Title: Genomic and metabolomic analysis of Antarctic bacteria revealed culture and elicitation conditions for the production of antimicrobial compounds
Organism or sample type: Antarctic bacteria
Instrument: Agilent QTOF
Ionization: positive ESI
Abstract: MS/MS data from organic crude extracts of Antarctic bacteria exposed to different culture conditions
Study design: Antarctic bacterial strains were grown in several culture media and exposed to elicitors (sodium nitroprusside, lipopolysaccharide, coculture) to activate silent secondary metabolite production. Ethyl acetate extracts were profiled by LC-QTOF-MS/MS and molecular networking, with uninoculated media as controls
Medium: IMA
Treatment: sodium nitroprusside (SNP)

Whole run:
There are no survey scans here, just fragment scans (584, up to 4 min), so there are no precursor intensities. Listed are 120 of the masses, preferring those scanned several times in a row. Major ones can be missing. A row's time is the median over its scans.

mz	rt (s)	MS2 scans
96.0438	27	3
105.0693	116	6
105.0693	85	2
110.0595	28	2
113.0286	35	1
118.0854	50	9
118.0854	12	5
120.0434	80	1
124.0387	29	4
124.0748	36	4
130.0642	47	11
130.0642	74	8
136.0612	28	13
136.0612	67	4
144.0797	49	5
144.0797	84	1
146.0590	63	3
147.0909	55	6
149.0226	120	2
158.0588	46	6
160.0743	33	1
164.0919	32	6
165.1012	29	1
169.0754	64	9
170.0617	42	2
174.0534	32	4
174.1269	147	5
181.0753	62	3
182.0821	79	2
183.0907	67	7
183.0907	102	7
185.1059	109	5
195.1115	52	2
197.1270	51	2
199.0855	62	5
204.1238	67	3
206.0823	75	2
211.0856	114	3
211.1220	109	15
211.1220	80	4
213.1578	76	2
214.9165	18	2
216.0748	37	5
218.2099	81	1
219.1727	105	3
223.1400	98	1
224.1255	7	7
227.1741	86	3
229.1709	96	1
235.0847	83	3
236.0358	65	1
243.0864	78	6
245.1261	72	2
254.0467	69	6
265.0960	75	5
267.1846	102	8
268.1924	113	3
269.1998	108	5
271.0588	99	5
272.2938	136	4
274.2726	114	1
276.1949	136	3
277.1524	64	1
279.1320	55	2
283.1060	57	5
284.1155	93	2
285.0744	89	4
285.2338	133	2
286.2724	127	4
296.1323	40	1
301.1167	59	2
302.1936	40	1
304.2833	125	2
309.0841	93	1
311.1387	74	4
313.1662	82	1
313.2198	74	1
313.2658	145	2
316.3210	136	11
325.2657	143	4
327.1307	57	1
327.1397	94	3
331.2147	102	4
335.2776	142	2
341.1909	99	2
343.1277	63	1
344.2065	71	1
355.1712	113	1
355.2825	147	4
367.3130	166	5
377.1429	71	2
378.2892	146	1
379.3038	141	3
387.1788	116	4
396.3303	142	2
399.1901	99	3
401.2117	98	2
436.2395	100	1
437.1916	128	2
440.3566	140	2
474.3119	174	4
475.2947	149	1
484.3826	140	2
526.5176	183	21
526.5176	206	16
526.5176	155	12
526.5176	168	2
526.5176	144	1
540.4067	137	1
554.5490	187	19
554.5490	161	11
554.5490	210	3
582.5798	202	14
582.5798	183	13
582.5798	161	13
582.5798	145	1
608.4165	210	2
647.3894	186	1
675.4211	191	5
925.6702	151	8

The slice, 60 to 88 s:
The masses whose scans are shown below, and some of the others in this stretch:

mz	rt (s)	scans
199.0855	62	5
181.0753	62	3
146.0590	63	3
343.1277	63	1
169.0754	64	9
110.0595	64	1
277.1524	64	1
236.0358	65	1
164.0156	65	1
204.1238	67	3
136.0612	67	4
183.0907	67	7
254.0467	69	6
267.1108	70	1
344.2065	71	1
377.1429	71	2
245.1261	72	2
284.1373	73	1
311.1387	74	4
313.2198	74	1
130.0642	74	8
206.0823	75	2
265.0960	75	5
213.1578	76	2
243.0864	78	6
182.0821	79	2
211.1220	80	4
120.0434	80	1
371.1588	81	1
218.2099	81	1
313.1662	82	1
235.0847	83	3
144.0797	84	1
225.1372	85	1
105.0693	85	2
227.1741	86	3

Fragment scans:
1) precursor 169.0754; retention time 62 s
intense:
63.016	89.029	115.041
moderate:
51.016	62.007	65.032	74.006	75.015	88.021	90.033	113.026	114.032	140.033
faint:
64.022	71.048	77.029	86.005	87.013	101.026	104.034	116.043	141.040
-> The ion is C11H9N2+. A better scan would help confirm this. Much of the strong signal is not assigned to this ion.

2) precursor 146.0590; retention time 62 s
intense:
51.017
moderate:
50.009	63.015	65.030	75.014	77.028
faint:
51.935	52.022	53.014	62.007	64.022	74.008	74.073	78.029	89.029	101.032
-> The ion is C9H8NO+. Much of the strong signal is not assigned to this ion.

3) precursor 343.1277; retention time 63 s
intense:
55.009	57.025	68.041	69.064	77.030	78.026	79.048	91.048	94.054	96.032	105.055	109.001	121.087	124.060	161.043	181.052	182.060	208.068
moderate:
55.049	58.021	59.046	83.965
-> Ion formula probably C16H20N2NaO5+. Another ion of the same compound would help confirm this. Much of the strong signal is not assigned to this ion.

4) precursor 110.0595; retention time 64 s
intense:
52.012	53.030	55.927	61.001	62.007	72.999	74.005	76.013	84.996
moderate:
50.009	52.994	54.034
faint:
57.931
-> Ion C6H8NO+, likely [M+H]+ of C6H7NO; structure open. Much of the strong signal is not assigned to this ion.

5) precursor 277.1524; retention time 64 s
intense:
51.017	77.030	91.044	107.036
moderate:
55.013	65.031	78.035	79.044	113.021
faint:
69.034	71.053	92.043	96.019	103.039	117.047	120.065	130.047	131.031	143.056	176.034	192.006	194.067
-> Ion formula probably C15H21N2O3+. A better scan would help confirm this. Much of the strong signal is not assigned to this ion.

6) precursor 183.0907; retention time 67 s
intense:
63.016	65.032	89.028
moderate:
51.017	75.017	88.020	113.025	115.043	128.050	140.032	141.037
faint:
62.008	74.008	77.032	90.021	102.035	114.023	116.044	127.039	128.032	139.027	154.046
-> Ion formula probably C12H11N2+. A better scan would help confirm this. Much of the strong signal is not assigned to this ion.

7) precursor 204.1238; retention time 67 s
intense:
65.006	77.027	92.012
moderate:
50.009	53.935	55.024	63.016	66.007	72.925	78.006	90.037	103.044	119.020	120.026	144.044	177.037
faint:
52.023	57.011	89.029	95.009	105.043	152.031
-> Ion formula probably C10H14N5+. A better scan would help confirm this. Much of the strong signal is not assigned to this ion.

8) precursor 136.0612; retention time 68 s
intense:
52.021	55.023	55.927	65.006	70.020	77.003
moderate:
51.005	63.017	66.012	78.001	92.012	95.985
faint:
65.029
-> Ion formula probably C5H6N5+. Much of the strong signal is not assigned to this ion.

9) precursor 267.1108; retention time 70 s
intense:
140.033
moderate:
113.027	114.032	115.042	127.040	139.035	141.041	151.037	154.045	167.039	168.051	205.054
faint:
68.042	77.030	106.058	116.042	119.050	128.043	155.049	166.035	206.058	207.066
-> Tentatively cyclo(L-Phe-D-Pro), O=C1NC(Cc2ccccc2)C(=O)N2CCCC12 or a related isomer (C14H16N2O2, [M+Na]+). Another ion of the same compound would help confirm this. Confidence 0.60.

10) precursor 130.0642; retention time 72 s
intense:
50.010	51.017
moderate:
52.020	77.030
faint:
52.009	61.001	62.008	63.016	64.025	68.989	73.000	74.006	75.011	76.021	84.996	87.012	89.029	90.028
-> Ion formula probably C9H8N+. Much of the strong signal is not assigned to this ion.

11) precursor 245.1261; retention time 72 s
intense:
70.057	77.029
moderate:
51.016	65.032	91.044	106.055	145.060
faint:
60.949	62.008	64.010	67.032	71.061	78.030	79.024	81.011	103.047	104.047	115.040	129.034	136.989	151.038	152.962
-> Ion formula probably C14H17N2O2+. A better scan would help confirm this. Much of the strong signal is not assigned to this ion.

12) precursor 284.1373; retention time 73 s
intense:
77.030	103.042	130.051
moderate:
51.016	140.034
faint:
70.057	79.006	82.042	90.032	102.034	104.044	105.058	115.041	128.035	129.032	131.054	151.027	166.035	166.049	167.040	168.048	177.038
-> The ion is C16H18N3O2+. A better scan would help confirm this. Much of the strong signal is not assigned to this ion.

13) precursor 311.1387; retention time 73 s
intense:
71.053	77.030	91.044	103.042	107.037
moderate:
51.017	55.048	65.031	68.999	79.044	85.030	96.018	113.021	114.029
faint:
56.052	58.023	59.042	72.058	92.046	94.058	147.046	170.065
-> The ion is C18H19N2O3+. A better scan would help confirm this. Much of the strong signal is not assigned to this ion.

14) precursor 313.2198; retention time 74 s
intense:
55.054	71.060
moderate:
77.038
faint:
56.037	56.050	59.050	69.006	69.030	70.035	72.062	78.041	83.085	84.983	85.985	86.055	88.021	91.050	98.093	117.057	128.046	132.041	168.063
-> Fragments with one fitting formula: 71.060 C3H7N2+, 59.050 C3H7O+, 55.054 C4H7+.

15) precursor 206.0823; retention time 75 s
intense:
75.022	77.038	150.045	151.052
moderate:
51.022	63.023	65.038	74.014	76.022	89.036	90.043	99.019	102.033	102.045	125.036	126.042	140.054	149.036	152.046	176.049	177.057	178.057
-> Ion formula probably C11H12NO3+. Another ion of the same compound would help confirm this. Much of the strong signal is not assigned to this ion.

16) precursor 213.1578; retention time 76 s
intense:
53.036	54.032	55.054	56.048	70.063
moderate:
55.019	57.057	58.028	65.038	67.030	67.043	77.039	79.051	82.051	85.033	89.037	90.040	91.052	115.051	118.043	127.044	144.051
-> The ion is C11H21N2O2+. A better scan would help confirm this. Confidence 0.97.

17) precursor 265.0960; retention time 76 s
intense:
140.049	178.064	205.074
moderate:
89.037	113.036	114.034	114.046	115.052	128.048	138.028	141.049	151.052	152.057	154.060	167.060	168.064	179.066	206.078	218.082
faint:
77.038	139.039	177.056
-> Ion C16H13N2O2+, likely [M+H]+ of C16H12N2O2; structure open. Confidence 0.97.
Structure candidates for C16H12N2O2 [M+H]+, most likely first:
- Perlolyrine, OCc1ccc(-c2nccc3c2[nH]c2ccccc23)o1: 22%
- 2-(1H-indolizino[8,7-b]indol-2-yl)acetic acid, O=C(O)CC1=Cn2ccc3c4ccccc4nc-3c2C1: 7%
- [2-(9H-pyrido[3,4-b]indol-1-yl)furan-3-yl]methanol, OCc1ccoc1-c1nccc2c1[nH]c1ccccc12: 3%
- not listed: 68%

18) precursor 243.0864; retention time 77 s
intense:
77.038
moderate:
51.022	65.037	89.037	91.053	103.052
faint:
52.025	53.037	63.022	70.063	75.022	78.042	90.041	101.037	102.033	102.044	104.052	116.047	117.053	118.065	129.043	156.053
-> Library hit: lumichrome; C12H10N4O2; [M+H]+; n1c2cc(C)c(C)cc2nc2[nH]c(=O)[nH]c(=O)c12.

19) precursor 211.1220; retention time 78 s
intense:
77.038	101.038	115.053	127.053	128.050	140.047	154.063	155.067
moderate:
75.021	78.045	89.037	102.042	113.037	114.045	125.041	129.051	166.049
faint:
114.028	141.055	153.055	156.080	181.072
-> Ion C14H15N2+, likely [M+H]+ of C14H14N2; structure open. Confidence 0.94.
Structure candidates for C14H14N2 [M+H]+, most likely first:
- 1-propyl-9H-pyrido[3,4-b]indole, CCCc1nccc2c1[nH]c1ccccc12: 41%
- not listed: 59%

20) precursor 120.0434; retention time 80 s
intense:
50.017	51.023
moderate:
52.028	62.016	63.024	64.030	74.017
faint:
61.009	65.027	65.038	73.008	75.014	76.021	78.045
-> The ion is C7H6NO+. Confidence 0.98.

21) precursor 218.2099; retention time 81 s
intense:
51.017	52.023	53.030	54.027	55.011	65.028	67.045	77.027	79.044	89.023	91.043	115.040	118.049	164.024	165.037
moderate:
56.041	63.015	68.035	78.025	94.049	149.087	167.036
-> Ion formula probably C12H28NO2+. A better scan would help confirm this. Much of the strong signal is not assigned to this ion.

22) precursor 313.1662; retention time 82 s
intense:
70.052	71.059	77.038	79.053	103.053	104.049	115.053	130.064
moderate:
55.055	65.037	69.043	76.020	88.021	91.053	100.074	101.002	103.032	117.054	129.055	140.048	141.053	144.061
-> Fragments with one fitting formula: 117.054 C5H9O3+, 71.059 C3H7N2+, 55.055 C4H7+. Candidate ion formulas, none certain: C15H26N2O3P+ 0.21.

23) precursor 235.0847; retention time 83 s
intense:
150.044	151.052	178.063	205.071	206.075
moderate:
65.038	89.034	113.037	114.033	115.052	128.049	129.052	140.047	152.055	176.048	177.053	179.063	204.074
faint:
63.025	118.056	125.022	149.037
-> The ion is C15H11N2O+. A better scan would help confirm this. Much of the strong signal is not assigned to this ion.

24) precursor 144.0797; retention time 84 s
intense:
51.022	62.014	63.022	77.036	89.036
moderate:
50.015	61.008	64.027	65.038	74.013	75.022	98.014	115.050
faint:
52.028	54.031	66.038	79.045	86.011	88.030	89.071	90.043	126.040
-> The ion is C10H10N+. Confidence 1.00. Class: Quinolines and derivatives.

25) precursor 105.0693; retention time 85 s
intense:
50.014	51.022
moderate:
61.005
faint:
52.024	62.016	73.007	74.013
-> The ion is C8H9+. Confidence 1.00.

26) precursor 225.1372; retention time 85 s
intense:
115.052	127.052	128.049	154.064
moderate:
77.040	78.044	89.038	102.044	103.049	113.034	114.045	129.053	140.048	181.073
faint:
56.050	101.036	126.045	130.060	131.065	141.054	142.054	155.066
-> Ion C15H17N2+, likely [M+H]+ of C15H16N2; structure open. A better scan would help confirm this. Confidence 0.81.
Structure candidates for C15H16N2 [M+H]+, most likely first:
- 1-butyl-9H-pyrido[3,4-b]indole, CCCCc1nccc2c1[nH]c1ccccc12: 16%
- Marinoquinoline B, CC(C)Cc1nc2ccccc2c2cc[nH]c12: 8%
- 1-(2-methylpropyl)-9H-pyrido[3,4-b]indole, CC(C)Cc1nccc2c1[nH]c1ccccc12: 4%
- not listed: 72%

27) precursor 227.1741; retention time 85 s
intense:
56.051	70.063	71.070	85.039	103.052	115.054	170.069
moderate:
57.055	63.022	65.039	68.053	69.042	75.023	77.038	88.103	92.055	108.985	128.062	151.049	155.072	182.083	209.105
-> Ion formula probably C12H23N2O2+. A better scan would help confirm this. Much of the strong signal is not assigned to this ion.

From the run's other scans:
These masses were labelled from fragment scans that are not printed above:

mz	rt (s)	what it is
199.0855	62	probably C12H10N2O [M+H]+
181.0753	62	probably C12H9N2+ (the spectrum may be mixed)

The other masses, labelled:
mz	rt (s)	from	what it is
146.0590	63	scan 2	probably C9H8NO+ (the spectrum may be mixed)
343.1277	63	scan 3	tentatively C16H20N2NaO5+ (the spectrum may be mixed)
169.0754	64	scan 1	probably C11H9N2+ (the spectrum may be mixed)
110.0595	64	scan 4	probably C6H7NO [M+H]+ (the spectrum may be mixed)
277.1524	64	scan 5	tentatively C15H21N2O3+ (the spectrum may be mixed)
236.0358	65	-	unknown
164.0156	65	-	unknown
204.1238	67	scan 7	tentatively C10H14N5+ (the spectrum may be mixed)
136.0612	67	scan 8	tentatively C5H6N5+ (the spectrum may be mixed)
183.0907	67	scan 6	tentatively C12H11N2+ (the spectrum may be mixed)
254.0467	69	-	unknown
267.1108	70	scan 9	tentatively cyclo(L-Phe-D-Pro) or an isomer, C14H16N2O2 [M+Na]+
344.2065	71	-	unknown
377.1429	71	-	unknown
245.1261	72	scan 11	tentatively C14H17N2O2+ (the spectrum may be mixed)
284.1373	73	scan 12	probably C16H18N3O2+ (the spectrum may be mixed)
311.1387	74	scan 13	probably C18H19N2O3+ (the spectrum may be mixed)
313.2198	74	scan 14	unknown
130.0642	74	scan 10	tentatively C9H8N+ (the spectrum may be mixed)
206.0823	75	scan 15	tentatively C11H12NO3+ (the spectrum may be mixed)
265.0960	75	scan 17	probably C16H12N2O2 [M+H]+
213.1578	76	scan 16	probably C11H21N2O2+
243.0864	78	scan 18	putatively lumichrome, C12H10N4O2 [M+H]+
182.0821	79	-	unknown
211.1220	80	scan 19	probably C14H14N2 [M+H]+
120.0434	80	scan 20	C7H6NO+
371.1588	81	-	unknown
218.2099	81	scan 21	tentatively C12H28NO2+ (the spectrum may be mixed)
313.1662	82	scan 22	unknown
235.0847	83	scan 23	probably C15H11N2O+ (the spectrum may be mixed)
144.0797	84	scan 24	C10H10N+
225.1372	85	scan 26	probably C15H16N2 [M+H]+
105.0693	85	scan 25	C8H9+
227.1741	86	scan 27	tentatively C12H23N2O2+ (the spectrum may be mixed)